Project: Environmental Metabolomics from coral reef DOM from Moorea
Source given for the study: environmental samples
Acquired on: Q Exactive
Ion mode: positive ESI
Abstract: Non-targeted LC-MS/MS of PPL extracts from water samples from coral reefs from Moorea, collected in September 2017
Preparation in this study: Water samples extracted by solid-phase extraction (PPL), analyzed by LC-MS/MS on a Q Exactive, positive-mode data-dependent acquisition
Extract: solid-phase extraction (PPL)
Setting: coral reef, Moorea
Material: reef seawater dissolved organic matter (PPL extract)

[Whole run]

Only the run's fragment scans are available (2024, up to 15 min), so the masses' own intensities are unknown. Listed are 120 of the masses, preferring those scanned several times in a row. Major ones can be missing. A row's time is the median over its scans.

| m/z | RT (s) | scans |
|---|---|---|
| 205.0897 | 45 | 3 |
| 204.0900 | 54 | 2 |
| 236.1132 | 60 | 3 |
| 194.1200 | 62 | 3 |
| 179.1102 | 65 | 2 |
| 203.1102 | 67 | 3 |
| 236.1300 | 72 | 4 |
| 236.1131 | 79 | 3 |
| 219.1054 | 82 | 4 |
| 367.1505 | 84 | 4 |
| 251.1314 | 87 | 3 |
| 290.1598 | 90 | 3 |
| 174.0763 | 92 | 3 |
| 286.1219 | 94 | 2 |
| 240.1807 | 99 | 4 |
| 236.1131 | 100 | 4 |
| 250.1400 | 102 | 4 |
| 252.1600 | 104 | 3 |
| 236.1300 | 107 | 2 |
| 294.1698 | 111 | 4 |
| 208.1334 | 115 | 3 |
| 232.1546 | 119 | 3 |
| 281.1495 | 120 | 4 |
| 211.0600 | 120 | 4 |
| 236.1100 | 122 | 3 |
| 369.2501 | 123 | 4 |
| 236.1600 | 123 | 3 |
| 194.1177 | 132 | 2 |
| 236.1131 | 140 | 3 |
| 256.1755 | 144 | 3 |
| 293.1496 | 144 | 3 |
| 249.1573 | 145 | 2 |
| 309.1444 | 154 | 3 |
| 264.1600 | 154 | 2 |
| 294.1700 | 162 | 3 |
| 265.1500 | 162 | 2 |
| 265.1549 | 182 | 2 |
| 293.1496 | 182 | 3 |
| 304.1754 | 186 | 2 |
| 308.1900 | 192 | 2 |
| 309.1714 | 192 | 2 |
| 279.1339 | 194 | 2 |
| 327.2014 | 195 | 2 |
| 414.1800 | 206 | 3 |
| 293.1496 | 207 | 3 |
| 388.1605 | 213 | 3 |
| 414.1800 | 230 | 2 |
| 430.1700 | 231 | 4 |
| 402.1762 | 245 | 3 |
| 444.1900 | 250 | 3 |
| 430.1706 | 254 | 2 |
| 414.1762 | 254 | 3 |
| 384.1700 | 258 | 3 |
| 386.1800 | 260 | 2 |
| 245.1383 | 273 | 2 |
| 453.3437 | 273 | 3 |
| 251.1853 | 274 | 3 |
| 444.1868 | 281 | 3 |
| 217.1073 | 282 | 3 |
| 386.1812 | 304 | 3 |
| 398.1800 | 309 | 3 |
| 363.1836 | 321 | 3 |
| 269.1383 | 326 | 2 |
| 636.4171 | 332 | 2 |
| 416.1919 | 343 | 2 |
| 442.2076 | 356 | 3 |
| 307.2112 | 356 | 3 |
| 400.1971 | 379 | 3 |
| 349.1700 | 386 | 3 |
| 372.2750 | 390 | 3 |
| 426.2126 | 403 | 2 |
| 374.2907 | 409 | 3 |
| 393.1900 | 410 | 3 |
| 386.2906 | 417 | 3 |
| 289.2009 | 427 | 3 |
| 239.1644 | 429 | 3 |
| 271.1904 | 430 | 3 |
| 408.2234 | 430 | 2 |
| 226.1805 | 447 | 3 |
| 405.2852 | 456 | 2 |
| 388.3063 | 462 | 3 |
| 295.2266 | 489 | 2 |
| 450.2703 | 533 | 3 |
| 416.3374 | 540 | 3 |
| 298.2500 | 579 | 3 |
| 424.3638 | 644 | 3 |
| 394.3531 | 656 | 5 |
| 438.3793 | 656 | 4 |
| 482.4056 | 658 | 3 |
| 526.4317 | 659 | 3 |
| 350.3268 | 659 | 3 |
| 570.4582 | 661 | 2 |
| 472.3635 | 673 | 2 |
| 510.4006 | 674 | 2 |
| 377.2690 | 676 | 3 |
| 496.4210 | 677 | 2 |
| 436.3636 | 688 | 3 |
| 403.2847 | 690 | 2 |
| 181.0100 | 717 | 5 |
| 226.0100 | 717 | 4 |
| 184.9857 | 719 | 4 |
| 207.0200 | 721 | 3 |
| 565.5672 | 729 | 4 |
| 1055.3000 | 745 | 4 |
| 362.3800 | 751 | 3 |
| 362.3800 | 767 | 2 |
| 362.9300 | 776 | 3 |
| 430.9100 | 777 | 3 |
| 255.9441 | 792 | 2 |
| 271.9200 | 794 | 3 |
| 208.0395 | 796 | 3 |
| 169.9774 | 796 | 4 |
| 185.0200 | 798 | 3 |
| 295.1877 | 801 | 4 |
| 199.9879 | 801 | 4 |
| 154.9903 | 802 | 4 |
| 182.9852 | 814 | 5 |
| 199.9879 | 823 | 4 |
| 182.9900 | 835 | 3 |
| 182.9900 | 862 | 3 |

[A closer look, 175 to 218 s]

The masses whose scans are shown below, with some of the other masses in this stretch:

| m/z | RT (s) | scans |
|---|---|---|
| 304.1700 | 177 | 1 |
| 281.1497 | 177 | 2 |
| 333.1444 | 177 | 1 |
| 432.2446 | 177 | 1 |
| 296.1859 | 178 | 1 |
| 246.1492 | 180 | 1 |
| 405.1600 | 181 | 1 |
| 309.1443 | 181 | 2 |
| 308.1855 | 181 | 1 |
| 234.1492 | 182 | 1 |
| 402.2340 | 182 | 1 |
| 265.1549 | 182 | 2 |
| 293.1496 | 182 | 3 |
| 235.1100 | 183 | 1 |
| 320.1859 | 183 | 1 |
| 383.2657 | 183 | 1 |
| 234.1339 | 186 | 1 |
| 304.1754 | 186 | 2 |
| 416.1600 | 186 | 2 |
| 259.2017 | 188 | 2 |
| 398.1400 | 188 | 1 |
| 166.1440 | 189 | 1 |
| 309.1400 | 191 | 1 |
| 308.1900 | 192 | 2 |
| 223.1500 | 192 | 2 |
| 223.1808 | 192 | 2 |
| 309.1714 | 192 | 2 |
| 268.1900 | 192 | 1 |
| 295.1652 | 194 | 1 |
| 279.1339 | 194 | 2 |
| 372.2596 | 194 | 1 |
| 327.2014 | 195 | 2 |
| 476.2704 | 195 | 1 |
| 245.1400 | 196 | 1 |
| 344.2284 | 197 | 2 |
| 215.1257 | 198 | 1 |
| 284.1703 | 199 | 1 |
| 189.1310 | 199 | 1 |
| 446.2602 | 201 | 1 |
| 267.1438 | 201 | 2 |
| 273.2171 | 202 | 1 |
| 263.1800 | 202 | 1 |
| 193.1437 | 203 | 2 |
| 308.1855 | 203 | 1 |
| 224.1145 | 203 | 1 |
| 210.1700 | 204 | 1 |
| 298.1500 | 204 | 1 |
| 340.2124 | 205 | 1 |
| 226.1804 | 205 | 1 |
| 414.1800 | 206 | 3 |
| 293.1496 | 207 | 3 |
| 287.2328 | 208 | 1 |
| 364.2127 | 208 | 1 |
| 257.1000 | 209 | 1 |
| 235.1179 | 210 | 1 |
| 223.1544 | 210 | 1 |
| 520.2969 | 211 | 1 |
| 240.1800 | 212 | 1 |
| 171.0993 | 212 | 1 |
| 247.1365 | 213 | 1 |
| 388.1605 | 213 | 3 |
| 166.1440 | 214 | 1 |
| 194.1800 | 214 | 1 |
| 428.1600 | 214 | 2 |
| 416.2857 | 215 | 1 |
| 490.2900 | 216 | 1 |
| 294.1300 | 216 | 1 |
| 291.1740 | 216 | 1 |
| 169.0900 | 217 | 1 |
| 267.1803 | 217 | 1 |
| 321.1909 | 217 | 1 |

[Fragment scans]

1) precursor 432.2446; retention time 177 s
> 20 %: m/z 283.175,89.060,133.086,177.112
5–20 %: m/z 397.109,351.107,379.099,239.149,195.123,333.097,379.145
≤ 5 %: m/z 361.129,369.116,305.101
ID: Likely formula C17H34O11 ([M+NH4]+, ion C17H38NO11+).
Peak formulas, by exact mass:
- 89.060 = C4H9O2+
- 133.086 = C6H13O3+
- 177.112 = C8H17O4+
- 195.123 = C8H19O5+
- 239.149 = C10H23O6+
- 283.175 = C12H27O7+

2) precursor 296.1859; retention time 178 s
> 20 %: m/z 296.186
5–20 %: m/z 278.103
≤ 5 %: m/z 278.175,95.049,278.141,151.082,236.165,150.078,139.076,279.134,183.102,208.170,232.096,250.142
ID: Composition C16H26NO4+; not identified further.
Peak formulas, by exact mass:
- 95.049 = C6H7O+
- 139.076 = C8H11O2+
- 183.102 = C10H15O3+
- 208.170 = C13H22NO+ (loss of C3H4O3)
- 236.165 = C14H22NO2+ (loss of C2H4O2)
- 278.175 = C16H24NO3+ (loss of H2O)
- 296.186 = precursor

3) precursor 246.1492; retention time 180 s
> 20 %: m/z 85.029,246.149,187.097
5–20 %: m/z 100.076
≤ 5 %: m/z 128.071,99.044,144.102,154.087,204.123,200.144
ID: Tentative composition C15H20NO2+.
Peak formulas, by exact mass:
- 85.029 = C4H5O2+
- 99.044 = C5H7O2+
- 100.076 = C5H10NO+
- 128.071 = C6H10NO2+
- 246.149 = precursor

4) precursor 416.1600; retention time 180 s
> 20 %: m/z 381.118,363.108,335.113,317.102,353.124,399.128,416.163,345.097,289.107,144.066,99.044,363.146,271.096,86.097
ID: Fragments with one fitting formula: 144.066 C6H10NO3+, 99.044 C5H7O2+, 86.097 C5H12N+. Possible markers: 86.097 (leucine or isoleucine immonium).

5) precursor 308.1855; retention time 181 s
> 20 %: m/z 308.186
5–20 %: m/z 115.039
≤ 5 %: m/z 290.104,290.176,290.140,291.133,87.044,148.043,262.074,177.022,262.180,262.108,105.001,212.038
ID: Tentative composition C17H26NO4+.
Peak formulas, by exact mass:
- 87.044 = C4H7O2+
- 115.039 = C5H7O3+
- 262.180 = C16H24NO2+ (loss of CH2O2)
- 290.176 = C17H24NO3+ (loss of H2O)
- 308.186 = precursor

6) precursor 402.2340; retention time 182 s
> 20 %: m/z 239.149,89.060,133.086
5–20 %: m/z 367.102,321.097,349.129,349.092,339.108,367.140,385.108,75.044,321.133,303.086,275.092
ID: Likely formula C16H32O10 ([M+NH4]+, ion C16H36NO10+).
Peak formulas, by exact mass:
- 75.044 = C3H7O2+
- 89.060 = C4H9O2+
- 133.086 = C6H13O3+
- 239.149 = C10H23O6+

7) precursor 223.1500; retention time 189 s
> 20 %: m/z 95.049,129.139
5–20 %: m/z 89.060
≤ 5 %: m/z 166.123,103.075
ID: Not annotated.

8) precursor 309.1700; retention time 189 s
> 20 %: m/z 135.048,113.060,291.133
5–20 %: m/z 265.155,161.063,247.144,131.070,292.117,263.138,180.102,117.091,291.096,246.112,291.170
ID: Fragments with one fitting formula: 131.070 C6H11O3+, 117.091 C6H13O2+, 113.060 C6H9O2+.

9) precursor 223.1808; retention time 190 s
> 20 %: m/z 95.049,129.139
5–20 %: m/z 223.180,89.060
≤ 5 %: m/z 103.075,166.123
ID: Likely formula C13H22N2O ([M+H]+, ion C13H23N2O+).
Candidates for C13H22N2O [M+H]+, with the chance of each:
- Nigragillin, CC=CC=CC(=O)N1CC(C)N(C)CC1C: 34%
- other: 66%
Peak formulas, by exact mass:
- 95.049 = C6H7O+
- 129.139 = C7H17N2+ (loss of C6H6O)
- 166.123 = C10H16NO+ (loss of C3H7N)
- 223.180 = precursor

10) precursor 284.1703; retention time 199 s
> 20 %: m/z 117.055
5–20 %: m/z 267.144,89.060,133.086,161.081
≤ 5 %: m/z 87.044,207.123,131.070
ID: Tentatively COC(=O)COCCOCCOCCOCCO (C11H22O7, [M+NH4]+). Likely class: Carboxylic acids and derivatives.
Candidates for C11H22O7 [M+NH4]+, with the chance of each:
- COC(=O)COCCOCCOCCOCCO: 69%
- other: 31%
Peak formulas, by exact mass:
- 89.060 = C4H9O2+
- 117.055 = C5H9O3+
- 133.086 = C6H13O3+
- 267.144 = C11H23O7+ (loss of NH3)

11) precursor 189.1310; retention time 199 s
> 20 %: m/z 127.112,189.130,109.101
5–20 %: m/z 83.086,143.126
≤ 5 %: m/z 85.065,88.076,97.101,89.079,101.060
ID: Composition C10H21OS+; not identified further.
Candidates for C10H21OS [M]+, with the chance of each:
- CC(=O)CCCCCC[S+](C)C (in silico): 11%
- other: 89%
Peak formulas, by exact mass:
- 83.086 = C6H11+
- 109.101 = C8H13+
- 127.112 = C8H15O+ (loss of C2H6S)
- 189.130 = precursor

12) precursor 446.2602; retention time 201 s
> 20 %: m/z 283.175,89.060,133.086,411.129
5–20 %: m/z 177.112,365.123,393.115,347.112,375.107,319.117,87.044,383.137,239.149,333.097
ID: Fragments with one fitting formula: 133.086 C6H13O3+, 89.060 C4H9O2+, 87.044 C4H7O2+. Possible markers: 133.086 (polyethylene glycol unit), 89.060 (polyethylene glycol unit). Tentative formulas, best first: C18H40NO11+, score 0.22.

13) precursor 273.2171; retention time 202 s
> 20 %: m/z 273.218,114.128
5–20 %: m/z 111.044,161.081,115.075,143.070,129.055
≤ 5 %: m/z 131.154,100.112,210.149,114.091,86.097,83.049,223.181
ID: Likely formula C14H28N2O3 ([M+H]+, ion C14H29N2O3+).
Peak formulas, by exact mass:
- 83.049 = C5H7O+
- 86.097 = C5H12N+
- 100.112 = C6H14N+
- 111.044 = C6H7O2+
- 114.091 = C6H12NO+
- 114.128 = C7H16N+
- 115.075 = C6H11O2+
- 129.055 = C6H9O3+
- 131.154 = C7H19N2+
- 143.070 = C7H11O3+
- 210.149 = C12H20NO2+
- 223.181 = C13H23N2O+
- 273.218 = precursor

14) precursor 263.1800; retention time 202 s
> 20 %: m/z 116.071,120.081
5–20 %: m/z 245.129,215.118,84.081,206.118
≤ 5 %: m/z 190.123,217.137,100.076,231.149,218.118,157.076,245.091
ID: Fragments with one fitting formula: 116.071 C5H10NO2+, 84.081 C5H10N+.

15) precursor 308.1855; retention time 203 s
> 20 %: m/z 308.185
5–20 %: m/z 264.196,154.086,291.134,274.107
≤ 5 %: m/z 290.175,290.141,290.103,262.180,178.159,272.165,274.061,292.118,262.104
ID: Composition C17H26NO4+; not identified further. This scan alone may not settle the call.
Peak formulas, by exact mass:
- 154.086 = C8H12NO2+
- 178.159 = C12H20N+
- 262.180 = C16H24NO2+ (loss of CH2O2)
- 264.196 = C16H26NO2+ (loss of CO2)
- 272.165 = C17H22NO2+ (loss of 2 H2O)
- 290.175 = C17H24NO3+ (loss of H2O)
- 308.185 = precursor

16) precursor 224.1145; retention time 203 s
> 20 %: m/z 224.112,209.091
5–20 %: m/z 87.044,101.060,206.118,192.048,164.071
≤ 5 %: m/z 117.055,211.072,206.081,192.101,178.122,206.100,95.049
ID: Fragments with one fitting formula: 117.055 C5H9O3+, 101.060 C5H9O2+, 87.044 C4H7O2+.

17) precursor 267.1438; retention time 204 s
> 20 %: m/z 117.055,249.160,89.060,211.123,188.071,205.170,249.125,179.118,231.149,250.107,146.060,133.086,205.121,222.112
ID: Comes out with scan 10, and together they fit one molecule, C11H22O7, as [M+NH4]+ there and [M+H]+ here. The ion is then C11H23O7+.

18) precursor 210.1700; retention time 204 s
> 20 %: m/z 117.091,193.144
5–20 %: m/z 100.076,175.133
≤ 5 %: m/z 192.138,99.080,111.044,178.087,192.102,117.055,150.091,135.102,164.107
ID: Likely formula C9H20O4 ([M+NH4]+, ion C9H24NO4+).
Candidates for C9H20O4 [M+NH4]+, with the chance of each:
- 1-[2-(2-hydroxypropoxy)propoxy]propan-2-ol, CC(O)COCC(C)OCC(C)O: 12%
- 3-[3-(3-hydroxypropoxy)propoxy]propan-1-ol, OCCCOCCCOCCCO: 8%
- other: 80%
Peak formulas, by exact mass:
- 99.080 = C6H11O+
- 117.091 = C6H13O2+
- 175.133 = C9H19O3+ (loss of H2O + NH3)
- 193.144 = C9H21O4+ (loss of NH3)

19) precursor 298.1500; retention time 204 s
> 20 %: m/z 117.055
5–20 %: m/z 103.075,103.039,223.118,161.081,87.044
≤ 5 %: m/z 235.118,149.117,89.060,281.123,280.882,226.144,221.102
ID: Tentatively COC(=O)COCCOCCOCCOCC(=O)O (C11H20O8, [M+NH4]+).
Candidates for C11H20O8 [M+NH4]+, with the chance of each:
- COC(=O)COCCOCCOCCOCC(=O)O: 57%
- other: 43%
Peak formulas, by exact mass:
- 87.044 = C4H7O2+
- 89.060 = C4H9O2+
- 103.039 = C4H7O3+
- 103.075 = C5H11O2+
- 117.055 = C5H9O3+
- 149.117 = C7H17O3+
- 161.081 = C7H13O4+
- 223.118 = C9H19O6+ (loss of C2H5NO2)
- 235.118 = C10H19O6+ (loss of CH5NO2)

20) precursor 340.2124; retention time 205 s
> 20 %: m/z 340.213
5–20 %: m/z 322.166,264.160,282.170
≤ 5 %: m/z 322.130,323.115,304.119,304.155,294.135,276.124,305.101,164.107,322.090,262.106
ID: Tentative composition C18H30NO5+. This scan alone may not settle the call.

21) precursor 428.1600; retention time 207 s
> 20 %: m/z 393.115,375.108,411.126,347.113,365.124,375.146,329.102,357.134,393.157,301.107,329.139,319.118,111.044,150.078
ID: Likely metal adduct ion. This scan alone may not settle the call.

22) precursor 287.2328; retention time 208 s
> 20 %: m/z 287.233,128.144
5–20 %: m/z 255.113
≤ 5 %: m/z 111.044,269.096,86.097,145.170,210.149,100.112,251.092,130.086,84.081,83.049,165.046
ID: Tentative composition C15H31N2O3+.
Peak formulas, by exact mass:
- 83.049 = C5H7O+
- 84.081 = C5H10N+
- 86.097 = C5H12N+
- 100.112 = C6H14N+
- 111.044 = C6H7O2+
- 128.144 = C8H18N+
- 130.086 = C6H12NO2+
- 145.170 = C8H21N2+
- 210.149 = C12H20NO2+
- 287.233 = precursor

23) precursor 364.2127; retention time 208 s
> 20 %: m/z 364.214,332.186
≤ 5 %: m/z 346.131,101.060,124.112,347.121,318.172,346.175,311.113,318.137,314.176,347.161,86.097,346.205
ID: Tentative composition C20H30NO5+.
Peak formulas, by exact mass:
- 86.097 = C5H12N+
- 101.060 = C5H9O2+
- 124.112 = C8H14N+
- 314.176 = C19H24NO3+
- 332.186 = C19H26NO4+ (loss of CH4O)
- 364.214 = precursor

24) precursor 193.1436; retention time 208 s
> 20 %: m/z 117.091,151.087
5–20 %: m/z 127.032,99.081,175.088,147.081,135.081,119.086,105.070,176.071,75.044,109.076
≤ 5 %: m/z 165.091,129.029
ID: Elutes with scan 18, and the two masses fit one molecule, C9H20O4, as [M+NH4]+ there and [M+H]+ here. That would make the ion C9H21O4+.
Peak formulas, by exact mass:
- 75.044 = C3H7O2+
- 99.081 = C6H11O+
- 105.070 = C8H9+
- 117.091 = C6H13O2+ (loss of C3H8O2)

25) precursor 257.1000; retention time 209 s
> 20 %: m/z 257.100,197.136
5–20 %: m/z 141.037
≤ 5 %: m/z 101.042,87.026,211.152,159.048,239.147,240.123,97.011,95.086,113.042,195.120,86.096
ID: Composition C10H18NaO6+; not identified further. Another ion of the same compound would help confirm this.

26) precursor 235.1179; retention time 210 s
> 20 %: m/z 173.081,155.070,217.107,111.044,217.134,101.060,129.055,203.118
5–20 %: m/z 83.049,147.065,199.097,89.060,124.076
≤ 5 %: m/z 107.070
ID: Tentatively 6-[2-(2-hydroxyethoxy)ethoxy]-6-oxohexanoic acid, O=C(O)CCCCC(=O)OCCOCCO (C10H18O6, [M+H]+).
Candidates for C10H18O6 [M+H]+, with the chance of each:
- 6-[2-(2-hydroxyethoxy)ethoxy]-6-oxohexanoic acid, O=C(O)CCCCC(=O)OCCOCCO: 51%
- bis(2-hydroxyethyl) hexanedioate, O=C(CCCCC(=O)OCCO)OCCO: 18%
- other: 31%
Peak formulas, by exact mass:
- 83.049 = C5H7O+
- 89.060 = C4H9O2+
- 101.060 = C5H9O2+
- 107.070 = C4H11O3+
- 111.044 = C6H7O2+
- 129.055 = C6H9O3+
- 147.065 = C6H11O4+ (loss of C4H8O2)
- 155.070 = C8H11O3+
- 173.081 = C8H13O4+ (loss of C2H6O2)
- 199.097 = C10H15O4+ (loss of 2 H2O)
- 217.107 = C10H17O5+ (loss of H2O)

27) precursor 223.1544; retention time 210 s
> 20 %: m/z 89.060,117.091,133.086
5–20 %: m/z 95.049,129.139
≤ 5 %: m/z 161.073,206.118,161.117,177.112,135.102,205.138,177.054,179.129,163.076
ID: Tentatively 3,6,9,12-Tetraoxatetradecan-1-ol, CCOCCOCCOCCOCCO (C10H22O5, [M+H]+).
Candidates for C10H22O5 [M+H]+, with the chance of each:
- 3,6,9,12-Tetraoxatetradecan-1-ol, CCOCCOCCOCCOCCO: 56%
- other: 44%
Peak formulas, by exact mass:
- 89.060 = C4H9O2+
- 95.049 = C6H7O+
- 117.091 = C6H13O2+
- 133.086 = C6H13O3+ (loss of C4H10O2)

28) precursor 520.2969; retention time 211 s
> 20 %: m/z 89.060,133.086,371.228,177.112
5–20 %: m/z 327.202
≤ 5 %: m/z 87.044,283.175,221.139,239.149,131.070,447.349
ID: Likely formula C21H42O13 ([M+NH4]+, ion C21H46NO13+).
Candidates for C21H42O13 [M+NH4]+, with the chance of each:
- OCCOCCOCCOCCOCCOCCOCCOCCOC1OCC(O)C(O)C1O (in silico): 10%
- OCCOCCOCCOCCOCCOCCOCCOCCOC1OC(CO)C(O)C1O (in silico): 5%
- other: 85%
Peak formulas, by exact mass:
- 87.044 = C4H7O2+
- 89.060 = C4H9O2+
- 133.086 = C6H13O3+
- 177.112 = C8H17O4+
- 283.175 = C12H27O7+
- 327.202 = C14H31O8+
- 371.228 = C16H35O9+

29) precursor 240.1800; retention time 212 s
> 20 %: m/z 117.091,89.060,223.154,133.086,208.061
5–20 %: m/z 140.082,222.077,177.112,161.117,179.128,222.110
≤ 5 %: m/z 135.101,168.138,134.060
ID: Elutes with scan 27, and together they fit one molecule, C10H22O5, as [M+H]+ there and [M+NH4]+ here. Tentatively 3,6,9,12-Tetraoxatetradecan-1-ol, CCOCCOCCOCCOCCO (C10H22O5, [M+NH4]+).
Candidates for C10H22O5 [M+NH4]+, with the chance of each:
- 3,6,9,12-Tetraoxatetradecan-1-ol, CCOCCOCCOCCOCCO: 68%
- other: 32%
Peak formulas, by exact mass:
- 89.060 = C4H9O2+
- 117.091 = C6H13O2+
- 135.101 = C6H15O3+
- 161.117 = C8H17O3+
- 168.138 = C10H18NO+
- 177.112 = C8H17O4+
- 179.128 = C8H19O4+ (loss of C2H7NO)
- 223.154 = C10H23O5+ (loss of NH3)

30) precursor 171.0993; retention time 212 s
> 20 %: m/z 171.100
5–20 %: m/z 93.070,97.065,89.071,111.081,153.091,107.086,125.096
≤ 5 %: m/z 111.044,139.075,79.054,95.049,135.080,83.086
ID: Composition C7H16NaO3+; not identified further. Another ion of the same compound would help confirm this.

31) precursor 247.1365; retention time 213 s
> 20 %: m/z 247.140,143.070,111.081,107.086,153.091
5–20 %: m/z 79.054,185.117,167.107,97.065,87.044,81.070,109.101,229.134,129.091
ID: Tentative formulas, best first: C12H23O3S+, score 0.82. The first would be C12H22O3S as [M+H]+. If C12H23O3S+: peaks explained: 185.117 C10H17O3+, 167.107 C10H15O2+, 153.091 C9H13O2+, 143.070 C7H11O3+, 129.091 C7H13O2+, 111.081 C7H11O+, 109.101 C8H13+, 107.086 C8H11+, 97.065 C6H9O+, 87.044 C4H7O2+, 81.070 C6H9+, 79.054 C6H7+.

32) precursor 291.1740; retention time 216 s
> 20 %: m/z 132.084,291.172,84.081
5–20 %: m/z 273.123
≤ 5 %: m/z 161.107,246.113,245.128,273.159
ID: Likely formula C13H26N2O3S ([M+H]+, ion C13H27N2O3S+).
Peak formulas, by exact mass:
- 84.081 = C5H10N+
- 132.084 = C6H14NS+
- 161.107 = C10H13N2+
- 291.172 = precursor

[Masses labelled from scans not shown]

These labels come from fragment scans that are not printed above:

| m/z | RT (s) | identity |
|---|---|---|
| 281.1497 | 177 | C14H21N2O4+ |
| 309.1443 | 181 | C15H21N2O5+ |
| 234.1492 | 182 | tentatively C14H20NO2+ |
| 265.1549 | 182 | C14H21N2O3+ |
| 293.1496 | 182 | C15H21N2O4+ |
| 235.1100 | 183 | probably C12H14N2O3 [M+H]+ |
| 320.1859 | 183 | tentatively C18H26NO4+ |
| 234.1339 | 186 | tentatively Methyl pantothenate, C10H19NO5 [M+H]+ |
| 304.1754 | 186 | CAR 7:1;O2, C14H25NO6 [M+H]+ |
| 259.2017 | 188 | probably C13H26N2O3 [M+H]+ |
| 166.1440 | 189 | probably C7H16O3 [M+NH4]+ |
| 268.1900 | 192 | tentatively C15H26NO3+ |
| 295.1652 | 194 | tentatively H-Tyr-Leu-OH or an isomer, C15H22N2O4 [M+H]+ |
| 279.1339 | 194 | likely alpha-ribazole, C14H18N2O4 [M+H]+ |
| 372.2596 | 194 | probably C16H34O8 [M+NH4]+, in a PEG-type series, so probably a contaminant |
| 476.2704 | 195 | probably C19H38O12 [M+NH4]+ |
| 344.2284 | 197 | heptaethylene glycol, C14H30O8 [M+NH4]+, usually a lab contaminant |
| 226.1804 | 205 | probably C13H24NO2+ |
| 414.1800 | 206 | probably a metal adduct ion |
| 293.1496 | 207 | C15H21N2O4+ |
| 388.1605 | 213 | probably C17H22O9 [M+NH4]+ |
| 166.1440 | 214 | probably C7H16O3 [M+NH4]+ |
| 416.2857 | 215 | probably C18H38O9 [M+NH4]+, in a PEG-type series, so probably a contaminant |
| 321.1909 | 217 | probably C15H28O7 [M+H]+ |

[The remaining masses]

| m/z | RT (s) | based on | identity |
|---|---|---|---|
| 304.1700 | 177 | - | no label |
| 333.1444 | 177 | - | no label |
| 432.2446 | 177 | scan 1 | probably C17H34O11 [M+NH4]+ |
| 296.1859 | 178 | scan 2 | C16H26NO4+ |
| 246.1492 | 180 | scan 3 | tentatively C15H20NO2+ |
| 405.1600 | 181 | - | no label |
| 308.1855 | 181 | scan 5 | tentatively C17H26NO4+ |
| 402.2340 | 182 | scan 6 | probably C16H32O10 [M+NH4]+ |
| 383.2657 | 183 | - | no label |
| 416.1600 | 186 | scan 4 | no label |
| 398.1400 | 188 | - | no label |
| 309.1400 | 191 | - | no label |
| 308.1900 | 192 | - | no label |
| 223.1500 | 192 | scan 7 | no label |
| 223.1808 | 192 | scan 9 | probably C13H22N2O [M+H]+ |
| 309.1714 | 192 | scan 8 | no label |
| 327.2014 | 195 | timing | probably [M+H]+ of the molecule that gives 344.2284 (heptaethylene glycol), usually a lab contaminant |
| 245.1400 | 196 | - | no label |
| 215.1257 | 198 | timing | probably [M+Na]+ of the molecule that gives 193.1437 (C9H20O4) |
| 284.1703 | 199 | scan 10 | tentatively COC(=O)COCCOCCOCCOCCO, C11H22O7 [M+NH4]+, usually a lab contaminant |
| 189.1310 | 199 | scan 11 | C10H21OS+ |
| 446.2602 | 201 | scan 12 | no label |
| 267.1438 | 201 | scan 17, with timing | probably [M+H]+ of the molecule that gives 284.1703 (tentatively COC(=O)COCCOCCOCCOCCO), usually a lab contaminant |
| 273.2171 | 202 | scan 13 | probably C14H28N2O3 [M+H]+ |
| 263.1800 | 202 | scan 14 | no label |
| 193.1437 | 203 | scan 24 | probably C9H20O4 [M+H]+ |
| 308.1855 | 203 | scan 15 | probably C17H26NO4+ |
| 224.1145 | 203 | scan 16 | no label |
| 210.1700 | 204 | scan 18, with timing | probably [M+NH4]+ of the molecule that gives 193.1437 (C9H20O4) |
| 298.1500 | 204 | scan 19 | tentatively COC(=O)COCCOCCOCCOCC(=O)O, C11H20O8 [M+NH4]+, usually a lab contaminant |
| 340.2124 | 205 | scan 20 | tentatively C18H30NO5+ |
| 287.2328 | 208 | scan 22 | tentatively C15H31N2O3+ |
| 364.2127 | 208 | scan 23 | tentatively C20H30NO5+ |
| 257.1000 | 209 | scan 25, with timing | probably [M+Na]+ of the molecule that gives 235.1179 (C10H18O6), usually a lab contaminant |
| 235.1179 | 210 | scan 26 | tentatively 6-[2-(2-hydroxyethoxy)ethoxy]-6-oxohexanoic acid, C10H18O6 [M+H]+, usually a lab contaminant |
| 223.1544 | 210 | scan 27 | tentatively 3,6,9,12-Tetraoxatetradecan-1-ol, C10H22O5 [M+H]+, usually a lab contaminant |
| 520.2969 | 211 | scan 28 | probably C21H42O13 [M+NH4]+ |
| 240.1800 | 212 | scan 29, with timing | probably [M+NH4]+ of the molecule that gives 223.1544 (tentatively 3,6,9,12-Tetraoxatetradecan-1-ol), usually a lab contaminant |
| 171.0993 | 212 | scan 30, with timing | probably [M+Na]+ of the molecule that gives 166.1440 (C7H16O3) |
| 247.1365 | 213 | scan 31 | no label |
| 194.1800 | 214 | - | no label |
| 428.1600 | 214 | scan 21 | probably a metal adduct ion |
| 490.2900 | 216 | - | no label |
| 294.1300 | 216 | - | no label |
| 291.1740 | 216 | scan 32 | probably C13H26N2O3S [M+H]+ |
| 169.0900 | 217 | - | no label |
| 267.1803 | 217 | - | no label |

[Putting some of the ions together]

- At 197 s, 2 masses probably come from one molecule, heptaethylene glycol (C14H30O8), usually a lab contaminant: 344.2284 [M+NH4]+ and 327.2014 [M+H]+.
- At 199 s, 2 masses probably come from one molecule, tentatively COC(=O)COCCOCCOCCOCCO (C11H22O7), usually a lab contaminant: 284.1703 [M+NH4]+ and 267.1438 [M+H]+.
- At 203 s, 3 masses probably come from one molecule, C9H20O4: 193.1437 [M+H]+, 215.1257 [M+Na]+ and 210.1700 [M+NH4]+.
- At 210 s, 2 masses probably come from one molecule, tentatively 6-[2-(2-hydroxyethoxy)ethoxy]-6-oxohexanoic acid (C10H18O6), usually a lab contaminant: 235.1179 [M+H]+ and 257.1000 [M+Na]+.
- At 210 s, 2 masses probably come from one molecule, tentatively 3,6,9,12-Tetraoxatetradecan-1-ol (C10H22O5), usually a lab contaminant: 223.1544 [M+H]+ and 240.1800 [M+NH4]+.
- At 214 s, 2 masses probably come from one molecule, C7H16O3: 166.1440 [M+NH4]+ and 171.0993 [M+Na]+.